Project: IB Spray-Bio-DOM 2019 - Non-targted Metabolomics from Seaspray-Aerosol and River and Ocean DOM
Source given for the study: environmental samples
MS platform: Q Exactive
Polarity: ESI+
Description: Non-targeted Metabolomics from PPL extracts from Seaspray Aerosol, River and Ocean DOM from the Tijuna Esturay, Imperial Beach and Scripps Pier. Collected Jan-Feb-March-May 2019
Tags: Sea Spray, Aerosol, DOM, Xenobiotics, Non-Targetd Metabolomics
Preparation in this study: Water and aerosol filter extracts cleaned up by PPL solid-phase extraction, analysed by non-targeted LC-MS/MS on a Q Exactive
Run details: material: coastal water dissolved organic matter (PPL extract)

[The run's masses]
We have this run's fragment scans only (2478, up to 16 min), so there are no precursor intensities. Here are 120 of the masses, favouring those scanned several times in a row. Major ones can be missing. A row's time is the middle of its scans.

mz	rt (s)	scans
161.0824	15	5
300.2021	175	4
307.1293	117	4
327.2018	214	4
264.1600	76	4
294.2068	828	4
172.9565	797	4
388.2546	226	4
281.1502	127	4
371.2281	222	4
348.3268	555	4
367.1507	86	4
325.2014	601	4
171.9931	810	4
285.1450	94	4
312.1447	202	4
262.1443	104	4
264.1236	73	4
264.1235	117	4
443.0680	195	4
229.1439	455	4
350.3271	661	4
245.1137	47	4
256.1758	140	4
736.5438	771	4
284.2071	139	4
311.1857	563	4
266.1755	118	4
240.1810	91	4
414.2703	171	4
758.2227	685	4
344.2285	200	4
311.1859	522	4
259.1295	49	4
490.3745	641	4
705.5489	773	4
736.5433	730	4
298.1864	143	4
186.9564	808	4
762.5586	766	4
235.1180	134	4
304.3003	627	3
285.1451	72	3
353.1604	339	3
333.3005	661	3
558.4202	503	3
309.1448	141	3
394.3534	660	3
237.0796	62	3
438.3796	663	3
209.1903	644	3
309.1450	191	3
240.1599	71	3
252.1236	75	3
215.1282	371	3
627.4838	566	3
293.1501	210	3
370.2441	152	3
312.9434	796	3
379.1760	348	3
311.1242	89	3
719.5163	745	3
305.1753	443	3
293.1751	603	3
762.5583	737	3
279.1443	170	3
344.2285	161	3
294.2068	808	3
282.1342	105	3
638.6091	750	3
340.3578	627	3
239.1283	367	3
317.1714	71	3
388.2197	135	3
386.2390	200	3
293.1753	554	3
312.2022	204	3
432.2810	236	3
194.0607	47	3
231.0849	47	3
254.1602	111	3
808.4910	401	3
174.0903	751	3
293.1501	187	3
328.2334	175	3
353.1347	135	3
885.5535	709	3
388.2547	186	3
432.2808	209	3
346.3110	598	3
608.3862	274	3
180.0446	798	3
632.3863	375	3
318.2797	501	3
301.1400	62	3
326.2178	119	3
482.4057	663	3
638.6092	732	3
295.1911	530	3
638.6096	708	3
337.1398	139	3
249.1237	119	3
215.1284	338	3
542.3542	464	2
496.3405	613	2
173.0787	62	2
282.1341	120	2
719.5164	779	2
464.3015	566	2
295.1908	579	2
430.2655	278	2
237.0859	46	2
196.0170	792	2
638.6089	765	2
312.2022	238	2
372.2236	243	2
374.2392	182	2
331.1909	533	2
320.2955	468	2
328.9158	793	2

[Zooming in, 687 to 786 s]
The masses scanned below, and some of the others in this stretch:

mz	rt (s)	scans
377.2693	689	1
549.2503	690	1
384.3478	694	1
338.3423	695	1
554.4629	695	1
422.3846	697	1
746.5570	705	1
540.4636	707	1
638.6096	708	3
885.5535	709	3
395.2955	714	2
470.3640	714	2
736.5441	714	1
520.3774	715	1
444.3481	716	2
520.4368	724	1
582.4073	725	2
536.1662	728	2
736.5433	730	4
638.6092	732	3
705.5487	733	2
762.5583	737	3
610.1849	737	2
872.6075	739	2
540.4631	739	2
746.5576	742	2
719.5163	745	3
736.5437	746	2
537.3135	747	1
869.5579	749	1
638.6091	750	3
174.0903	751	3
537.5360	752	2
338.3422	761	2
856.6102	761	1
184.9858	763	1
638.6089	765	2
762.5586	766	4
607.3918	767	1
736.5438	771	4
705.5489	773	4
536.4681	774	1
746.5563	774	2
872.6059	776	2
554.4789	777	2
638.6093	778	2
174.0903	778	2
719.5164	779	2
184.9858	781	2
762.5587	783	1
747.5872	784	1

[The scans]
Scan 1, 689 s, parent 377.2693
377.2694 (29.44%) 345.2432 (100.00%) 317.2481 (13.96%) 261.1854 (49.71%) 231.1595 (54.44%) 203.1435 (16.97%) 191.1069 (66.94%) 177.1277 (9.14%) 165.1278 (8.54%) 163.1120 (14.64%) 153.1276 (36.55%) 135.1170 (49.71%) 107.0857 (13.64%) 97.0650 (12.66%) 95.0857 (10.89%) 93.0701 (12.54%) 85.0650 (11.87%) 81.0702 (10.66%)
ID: Composition C23H37O4+; not identified further. (p = 0.99).
Assigned peaks:
  377.2694 = C23H37O4+ precursor
  345.2432 = C22H33O3+ (loss of CH4O)
  317.2481 = C21H33O2+ (loss of C2H4O2)
  261.1854 = C17H25O2+ (loss of C6H12O2)
  231.1595 = C12H23O4+ (loss of C11H14)
  203.1435 = C14H19O+ (loss of C9H18O3)
  191.1069 = C12H15O2+ (loss of C11H22O2)
  177.1277 = C12H17O+
  165.1278 = C11H17O+
  163.1120 = C11H15O+
  153.1276 = C10H17O+
  135.1170 = C10H15+
  107.0857 = C8H11+
  97.0650 = C6H9O+
  95.0857 = C7H11+
  93.0701 = C7H9+
  85.0650 = C5H9O+
  81.0702 = C6H9+

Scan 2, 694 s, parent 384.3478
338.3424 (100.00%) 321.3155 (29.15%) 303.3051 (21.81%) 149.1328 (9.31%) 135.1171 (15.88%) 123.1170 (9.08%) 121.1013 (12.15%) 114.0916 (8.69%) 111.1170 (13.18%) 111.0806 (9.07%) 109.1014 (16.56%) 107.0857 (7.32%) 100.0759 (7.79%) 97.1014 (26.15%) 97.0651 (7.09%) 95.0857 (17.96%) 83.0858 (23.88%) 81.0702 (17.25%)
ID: Ion C23H46NO3+, likely [M+H]+ of C23H45NO3; structure open. (p = 0.98).
Assigned peaks:
  338.3424 = C22H44NO+ (loss of CH2O2)
  321.3155 = C22H41O+ (loss of CH5NO2)
  303.3051 = C22H39+
  149.1328 = C11H17+
  135.1171 = C10H15+
  123.1170 = C9H15+
  121.1013 = C9H13+
  114.0916 = C6H12NO+
  111.1170 = C8H15+
  111.0806 = C7H11O+
  109.1014 = C8H13+
  107.0857 = C8H11+
  100.0759 = C5H10NO+
  97.1014 = C7H13+
  97.0651 = C6H9O+
  95.0857 = C7H11+
  83.0858 = C6H11+
  81.0702 = C6H9+
Possible structures for C23H45NO3 [M+H]+ (probability):
  23-amino-23-oxotricosanoic acid, NC(=O)CCCCCCCCCCCCCCCCCCCCCC(=O)O, p=0.14
  none of these, p=0.86

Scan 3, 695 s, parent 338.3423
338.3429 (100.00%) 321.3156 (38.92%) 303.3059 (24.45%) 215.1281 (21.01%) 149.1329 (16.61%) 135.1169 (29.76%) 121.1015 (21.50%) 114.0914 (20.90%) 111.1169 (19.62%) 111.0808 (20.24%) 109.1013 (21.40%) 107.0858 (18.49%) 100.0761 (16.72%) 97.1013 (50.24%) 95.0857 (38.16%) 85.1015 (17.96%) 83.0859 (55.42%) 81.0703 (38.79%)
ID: Composition C22H44NO+; not identified further. (p = 1.00). Likely class: Fatty Acyls.
Assigned peaks:
  338.3429 = C22H44NO+ precursor
  321.3156 = C22H41O+ (loss of NH3)
  303.3059 = C22H39+ (loss of H2O + NH3)
  149.1329 = C11H17+
  135.1169 = C10H15+
  121.1015 = C9H13+
  114.0914 = C6H12NO+
  111.1169 = C8H15+
  111.0808 = C7H11O+
  109.1013 = C8H13+
  107.0858 = C8H11+
  100.0761 = C5H10NO+
  97.1013 = C7H13+
  95.0857 = C7H11+
  85.1015 = C6H13+
  83.0859 = C6H11+
  81.0703 = C6H9+

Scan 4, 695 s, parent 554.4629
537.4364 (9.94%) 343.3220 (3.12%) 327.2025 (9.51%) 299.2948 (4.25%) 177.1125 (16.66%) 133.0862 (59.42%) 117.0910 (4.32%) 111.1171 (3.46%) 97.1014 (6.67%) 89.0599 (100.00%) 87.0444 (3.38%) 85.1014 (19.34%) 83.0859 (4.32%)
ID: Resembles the [M+NH4]+ spectrum of Polidocanol (CCCCCCCCCCCCOCCOCCOCCOCCOCCOCCOCCOCCOCCO, m/z 600.4681); the precursor differs by -CH2O2. So [M+NH4]+ of C29H60O8. The link is tentative.
Assigned peaks:
  537.4364 = C29H61O8+ (loss of NH3)
  327.2025 = C14H31O8+
  117.0910 = C6H13O2+
  111.1171 = C8H15+
  97.1014 = C7H13+
  87.0444 = C4H7O2+
  85.1014 = C6H13+
  83.0859 = C6H11+

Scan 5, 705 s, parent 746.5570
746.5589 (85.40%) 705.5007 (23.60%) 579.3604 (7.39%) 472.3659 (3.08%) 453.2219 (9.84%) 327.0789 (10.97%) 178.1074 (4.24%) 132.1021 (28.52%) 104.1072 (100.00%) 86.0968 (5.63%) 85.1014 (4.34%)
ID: Ion C44H76NO8+, likely [M+H]+ of C44H75NO8; structure open. (p = 0.99). Likely class: Glycerolipids.
Assigned peaks:
  746.5589 = C44H76NO8+ precursor
  178.1074 = C7H16NO4+
  132.1021 = C6H14NO2+
  104.1072 = C5H14NO+
  86.0968 = C5H12N+
  85.1014 = C6H13+

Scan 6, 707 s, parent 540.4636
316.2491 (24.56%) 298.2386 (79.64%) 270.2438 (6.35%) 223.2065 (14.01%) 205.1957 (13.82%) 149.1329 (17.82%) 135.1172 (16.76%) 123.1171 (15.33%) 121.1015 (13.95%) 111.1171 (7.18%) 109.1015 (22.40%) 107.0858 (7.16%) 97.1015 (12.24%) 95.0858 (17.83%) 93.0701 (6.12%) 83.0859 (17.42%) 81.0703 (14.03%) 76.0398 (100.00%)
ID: Composition C32H62NO5+; not identified further. (p = 1.00). Likely class: Carboxylic acids and derivatives.
Assigned peaks:
  316.2491 = C17H34NO4+
  298.2386 = C17H32NO3+
  270.2438 = C16H32NO2+
  223.2065 = C15H27O+
  205.1957 = C15H25+
  149.1329 = C11H17+
  135.1172 = C10H15+
  123.1171 = C9H15+
  121.1015 = C9H13+
  111.1171 = C8H15+
  109.1015 = C8H13+
  107.0858 = C8H11+
  97.1015 = C7H13+
  95.0858 = C7H11+
  93.0701 = C7H9+
  83.0859 = C6H11+
  81.0703 = C6H9+
  76.0398 = C2H6NO2+

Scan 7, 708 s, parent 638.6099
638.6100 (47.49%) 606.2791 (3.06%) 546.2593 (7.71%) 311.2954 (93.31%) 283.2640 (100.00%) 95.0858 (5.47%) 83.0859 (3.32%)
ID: Composition C40H80NO4+; not identified further. (p = 0.95).
Assigned peaks:
  638.6100 = C40H80NO4+ precursor
  311.2954 = C20H39O2+
  283.2640 = C18H35O2+
  95.0858 = C7H11+

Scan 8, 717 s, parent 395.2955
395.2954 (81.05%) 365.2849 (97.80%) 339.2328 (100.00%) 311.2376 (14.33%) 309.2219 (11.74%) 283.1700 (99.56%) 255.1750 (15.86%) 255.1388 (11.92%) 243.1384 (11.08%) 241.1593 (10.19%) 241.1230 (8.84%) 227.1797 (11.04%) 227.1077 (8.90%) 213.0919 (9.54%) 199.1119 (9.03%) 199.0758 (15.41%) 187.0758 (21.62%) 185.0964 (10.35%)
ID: Precursor ion composition C27H39O2+; no structure assigned.
Assigned peaks:
  395.2954 = C27H39O2+ precursor
  365.2849 = C26H37O+ (loss of CH2O)
  339.2328 = C23H31O2+ (loss of C4H8)
  311.2376 = C22H31O+ (loss of C5H8O)
  309.2219 = C22H29O+ (loss of C5H10O)
  283.1700 = C19H23O2+ (loss of C8H16)
  255.1750 = C18H23O+ (loss of C9H16O)
  255.1388 = C17H19O2+ (loss of C10H20)
  243.1384 = C16H19O2+ (loss of C11H20)
  241.1593 = C17H21O+ (loss of C10H18O)
  241.1230 = C16H17O2+ (loss of C11H22)
  227.1797 = C17H23+ (loss of C10H16O2)
  227.1077 = C15H15O2+ (loss of C12H24)
  213.0919 = C14H13O2+ (loss of C13H26)
  199.1119 = C14H15O+ (loss of C13H24O)
  199.0758 = C13H11O2+ (loss of C14H28)
  187.0758 = C12H11O2+
  185.0964 = C13H13O+

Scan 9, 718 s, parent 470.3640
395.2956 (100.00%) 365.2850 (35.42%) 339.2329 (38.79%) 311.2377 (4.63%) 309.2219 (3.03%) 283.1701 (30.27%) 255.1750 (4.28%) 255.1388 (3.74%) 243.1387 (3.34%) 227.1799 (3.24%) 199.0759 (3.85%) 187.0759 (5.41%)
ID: Tentative composition C30H48NO3+. (p = 0.78).
Assigned peaks:
  395.2956 = C27H39O2+ (loss of C3H9NO)
  365.2850 = C26H37O+ (loss of C4H11NO2)
  339.2329 = C23H31O2+ (loss of C7H17NO)
  311.2377 = C22H31O+ (loss of C8H17NO2)
  283.1701 = C19H23O2+ (loss of C11H25NO)
  255.1750 = C18H23O+
  187.0759 = C12H11O2+

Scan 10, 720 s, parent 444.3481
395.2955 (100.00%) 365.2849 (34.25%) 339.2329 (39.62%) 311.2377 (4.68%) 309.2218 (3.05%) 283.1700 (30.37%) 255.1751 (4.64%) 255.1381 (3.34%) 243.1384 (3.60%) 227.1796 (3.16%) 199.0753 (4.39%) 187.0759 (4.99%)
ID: Tentative composition C28H46NO3+. (p = 0.78).
Assigned peaks:
  395.2955 = C27H39O2+
  365.2849 = C26H37O+
  311.2377 = C22H31O+ (loss of C6H15NO2)
  255.1751 = C18H23O+ (loss of C10H23NO2)
  199.0753 = C13H11O2+
  187.0759 = C12H11O2+

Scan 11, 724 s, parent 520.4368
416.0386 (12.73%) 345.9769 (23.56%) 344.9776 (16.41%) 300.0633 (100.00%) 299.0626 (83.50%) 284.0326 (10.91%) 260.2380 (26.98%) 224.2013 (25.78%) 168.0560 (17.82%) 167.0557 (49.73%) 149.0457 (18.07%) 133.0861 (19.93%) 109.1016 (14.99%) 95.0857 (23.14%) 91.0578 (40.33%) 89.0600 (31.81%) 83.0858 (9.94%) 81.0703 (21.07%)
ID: Composition C32H58NO4+; not identified further. A better scan would help confirm this. Some main peaks are unassigned, so the spectrum may be mixed.

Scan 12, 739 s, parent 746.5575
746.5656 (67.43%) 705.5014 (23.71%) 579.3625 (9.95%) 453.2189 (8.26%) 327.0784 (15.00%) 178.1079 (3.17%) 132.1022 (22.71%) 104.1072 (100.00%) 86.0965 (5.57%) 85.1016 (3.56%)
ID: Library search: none. Candidate ion formulas, none certain: C44H76NO8+, score 0.49. Fragments with one fitting formula: 132.1022 C6H14NO2+, 104.1072 C5H14NO+, 86.0965 C5H12N+.

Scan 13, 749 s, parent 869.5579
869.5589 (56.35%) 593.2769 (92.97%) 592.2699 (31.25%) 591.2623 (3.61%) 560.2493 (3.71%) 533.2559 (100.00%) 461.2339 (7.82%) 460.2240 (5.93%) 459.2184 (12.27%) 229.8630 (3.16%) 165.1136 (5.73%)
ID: Tentative composition C55H73N4O5+. (p = 0.51).
Assigned peaks:
  869.5589 = C55H73N4O5+ precursor
  593.2769 = C35H37N4O5+
  592.2699 = C35H36N4O5+•
  533.2559 = C33H33N4O3+
  165.1136 = C8H13N4+
Possible structures for C55H72N4O5 [M+H]+ (probability):
  C=Cc1c(C)c2cc3nc(c4c5[nH]c(cc6nc(cc1[nH]2)C(C)=C6CC)c(C)c5C(=O)C4C(=O)OC)C(CCC(=O)OCC=C(C)CCC=C(C)CCCC(C)CCCC(C)C)C3C (in silico), p=0.13
  none of these, p=0.87

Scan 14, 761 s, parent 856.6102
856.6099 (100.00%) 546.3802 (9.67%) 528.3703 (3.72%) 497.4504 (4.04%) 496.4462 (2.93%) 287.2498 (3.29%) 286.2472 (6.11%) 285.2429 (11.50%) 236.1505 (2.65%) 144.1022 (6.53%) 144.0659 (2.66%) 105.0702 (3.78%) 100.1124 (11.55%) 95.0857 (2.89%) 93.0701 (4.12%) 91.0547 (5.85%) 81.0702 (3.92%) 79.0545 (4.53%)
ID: [M+H]+ of DGTS 44:12, C54H81NO7 (rule-based lipid annotation). Only the total of carbons and double bonds is known.
Assigned peaks:
  856.6099 = C54H82NO7+ precursor
  546.3802 = C32H52NO6+
  528.3703 = C32H50NO5+
  285.2429 = C17H33O3+
  236.1505 = C10H22NO5+
  144.1022 = C7H14NO2+
  144.0659 = C6H10NO3+
  105.0702 = C8H9+
  100.1124 = C6H14N+
  95.0857 = C7H11+
  93.0701 = C7H9+
  91.0547 = C7H7+
  81.0702 = C6H9+
  79.0545 = C6H7+

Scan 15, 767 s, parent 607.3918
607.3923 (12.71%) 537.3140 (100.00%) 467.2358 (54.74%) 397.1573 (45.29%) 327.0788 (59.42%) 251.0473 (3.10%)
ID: Ion C38H56O4P+, likely [M+H]+ of C38H55O4P; structure open. (p = 0.96). Likely class: Organic phosphoric acids and derivatives.
Assigned peaks:
  607.3923 = C38H56O4P+ precursor
  537.3140 = C33H46O4P+ (loss of C5H10)
  467.2358 = C28H36O4P+ (loss of C10H20)
  397.1573 = C23H26O4P+
  327.0788 = C18H16O4P+
Possible structures for C38H55O4P [M+H]+ (probability):
  CCC(C)(C)c1ccc(OP(=O)(Oc2ccccc2)Oc2ccc(C(C)(C)CC)cc2C(C)(C)CC)c(C(C)(C)CC)c1 (in silico), p=0.11
  CCC(C)(C)c1ccc(OP(=O)(Oc2ccc(C(C)(C)CC)cc2)Oc2ccc(C(C)(C)CC)cc2C(C)(C)CC)cc1 (in silico), p=0.05
  none of these, p=0.84

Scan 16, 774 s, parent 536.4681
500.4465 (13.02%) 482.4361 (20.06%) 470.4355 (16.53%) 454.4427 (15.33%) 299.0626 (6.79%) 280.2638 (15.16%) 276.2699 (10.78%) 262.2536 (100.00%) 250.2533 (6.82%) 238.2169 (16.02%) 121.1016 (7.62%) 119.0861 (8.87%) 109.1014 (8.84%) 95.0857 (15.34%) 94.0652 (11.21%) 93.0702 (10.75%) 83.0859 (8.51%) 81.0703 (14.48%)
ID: [M+H]+ of Cer 33:3;O3, C33H61NO4. (p = 0.91).
Assigned peaks:
  500.4465 = C33H58NO2+ (loss of 2 H2O)
  482.4361 = C33H56NO+ (loss of 3 H2O)
  470.4355 = C32H56NO+
  454.4427 = C32H56N+
  280.2638 = C18H34NO+
  276.2699 = C19H34N+
  262.2536 = C18H32N+
  250.2533 = C17H32N+
  238.2169 = C15H28NO+
  121.1016 = C9H13+
  119.0861 = C9H11+
  109.1014 = C8H13+
  95.0857 = C7H11+
  94.0652 = C6H8N+
  93.0702 = C7H9+
  83.0859 = C6H11+
  81.0703 = C6H9+

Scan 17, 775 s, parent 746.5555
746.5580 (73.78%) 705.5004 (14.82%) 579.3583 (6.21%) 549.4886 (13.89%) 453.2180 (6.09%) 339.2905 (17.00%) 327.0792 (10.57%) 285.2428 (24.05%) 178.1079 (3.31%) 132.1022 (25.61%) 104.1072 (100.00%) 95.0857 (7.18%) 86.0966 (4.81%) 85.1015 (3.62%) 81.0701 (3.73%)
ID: Ion C44H76NO8+, likely [M+H]+ of C44H75NO8; structure open. (p = 0.95). Likely class: Glycerolipids.
Assigned peaks:
  746.5580 = C44H76NO8+ precursor
  549.4886 = C35H65O4+ (loss of C9H11NO4)
  339.2905 = C21H39O3+
  285.2428 = C17H33O3+
  132.1022 = C6H14NO2+
  104.1072 = C5H14NO+
  95.0857 = C7H11+
  86.0966 = C5H12N+

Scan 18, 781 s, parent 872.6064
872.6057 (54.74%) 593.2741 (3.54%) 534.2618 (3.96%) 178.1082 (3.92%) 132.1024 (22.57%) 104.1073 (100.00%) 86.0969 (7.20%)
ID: Tentative composition C54H82NO8+.
Assigned peaks:
  872.6057 = C54H82NO8+ precursor
  132.1024 = C6H14NO2+
  104.1073 = C5H14NO+
  86.0969 = C5H12N+

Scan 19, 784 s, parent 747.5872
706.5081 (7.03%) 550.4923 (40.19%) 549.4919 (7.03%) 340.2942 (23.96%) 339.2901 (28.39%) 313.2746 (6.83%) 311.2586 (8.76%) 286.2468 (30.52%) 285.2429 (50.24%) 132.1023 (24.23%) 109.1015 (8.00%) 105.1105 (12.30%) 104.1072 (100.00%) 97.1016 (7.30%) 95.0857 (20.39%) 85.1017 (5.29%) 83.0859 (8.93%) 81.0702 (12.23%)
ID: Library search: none. Formula: undetermined. Fragments with one fitting formula: 132.1023 C6H14NO2+, 109.1015 C8H13+, 104.1072 C5H14NO+, 97.1016 C7H13+, 95.0857 C7H11+, 85.1017 C6H13+, 83.0859 C6H11+, 81.0702 C6H9+.

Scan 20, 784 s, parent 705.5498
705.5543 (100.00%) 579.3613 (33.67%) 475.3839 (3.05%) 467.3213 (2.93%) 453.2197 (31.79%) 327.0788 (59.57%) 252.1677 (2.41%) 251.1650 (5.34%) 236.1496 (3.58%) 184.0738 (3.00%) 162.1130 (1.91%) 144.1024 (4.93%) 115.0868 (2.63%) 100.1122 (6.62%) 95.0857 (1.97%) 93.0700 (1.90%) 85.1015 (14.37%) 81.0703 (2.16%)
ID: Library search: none. Formula: undetermined. Fragments with one fitting formula: 144.1024 C7H14NO2+, 100.1122 C6H14N+, 85.1015 C6H13+.

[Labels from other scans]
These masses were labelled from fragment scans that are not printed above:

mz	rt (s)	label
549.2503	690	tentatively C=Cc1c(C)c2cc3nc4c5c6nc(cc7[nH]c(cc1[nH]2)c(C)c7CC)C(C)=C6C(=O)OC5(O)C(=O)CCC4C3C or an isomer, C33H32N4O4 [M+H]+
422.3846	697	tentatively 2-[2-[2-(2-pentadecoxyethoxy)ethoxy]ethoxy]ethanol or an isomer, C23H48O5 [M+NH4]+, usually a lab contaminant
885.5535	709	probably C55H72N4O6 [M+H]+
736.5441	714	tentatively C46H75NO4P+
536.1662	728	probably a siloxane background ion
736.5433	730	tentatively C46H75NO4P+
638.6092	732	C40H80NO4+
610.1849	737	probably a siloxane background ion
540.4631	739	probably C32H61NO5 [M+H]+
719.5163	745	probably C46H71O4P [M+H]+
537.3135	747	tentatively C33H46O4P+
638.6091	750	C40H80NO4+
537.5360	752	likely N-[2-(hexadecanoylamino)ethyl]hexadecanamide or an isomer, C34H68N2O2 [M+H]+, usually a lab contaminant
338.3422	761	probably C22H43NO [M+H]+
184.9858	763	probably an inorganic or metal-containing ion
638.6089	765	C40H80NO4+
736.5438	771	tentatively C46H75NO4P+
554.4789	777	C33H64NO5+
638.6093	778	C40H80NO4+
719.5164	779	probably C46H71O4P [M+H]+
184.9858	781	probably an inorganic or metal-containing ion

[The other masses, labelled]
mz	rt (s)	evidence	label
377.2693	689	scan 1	C23H37O4+
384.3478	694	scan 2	probably C23H45NO3 [M+H]+
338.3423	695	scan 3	C22H44NO+
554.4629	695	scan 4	probably C29H60O8 [M+NH4]+, in a PEG-type series, so probably a contaminant
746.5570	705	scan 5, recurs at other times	probably C44H75NO8 [M+H]+ (perhaps background, or a peak's tail)
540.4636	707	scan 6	C32H62NO5+
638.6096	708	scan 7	C40H80NO4+
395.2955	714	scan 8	C27H39O2+
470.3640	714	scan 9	tentatively C30H48NO3+
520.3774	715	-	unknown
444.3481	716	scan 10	tentatively C28H46NO3+
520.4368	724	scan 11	probably C32H58NO4+ (the spectrum may be mixed)
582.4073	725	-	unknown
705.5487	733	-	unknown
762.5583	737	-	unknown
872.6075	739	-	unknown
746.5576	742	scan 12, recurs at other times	unknown (perhaps background, or a peak's tail)
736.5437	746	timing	probably [M+NH4]+ of the molecule that gives 719.5163 (C46H71O4P)
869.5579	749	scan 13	tentatively C55H73N4O5+
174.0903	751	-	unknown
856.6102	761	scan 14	DGTS 44:12, C54H81NO7 [M+H]+
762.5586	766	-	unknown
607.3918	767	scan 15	probably C38H55O4P [M+H]+
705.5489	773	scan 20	unknown
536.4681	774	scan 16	Cer 33:3;O3, C33H61NO4 [M+H]+
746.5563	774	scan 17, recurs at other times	probably C44H75NO8 [M+H]+ (perhaps background, or a peak's tail)
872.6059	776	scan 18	tentatively C54H82NO8+
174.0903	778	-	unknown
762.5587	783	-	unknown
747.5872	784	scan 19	unknown

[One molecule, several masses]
- At 745 s, 2 masses probably come from one molecule, C46H71O4P: 719.5163 [M+H]+ and 736.5437 [M+NH4]+.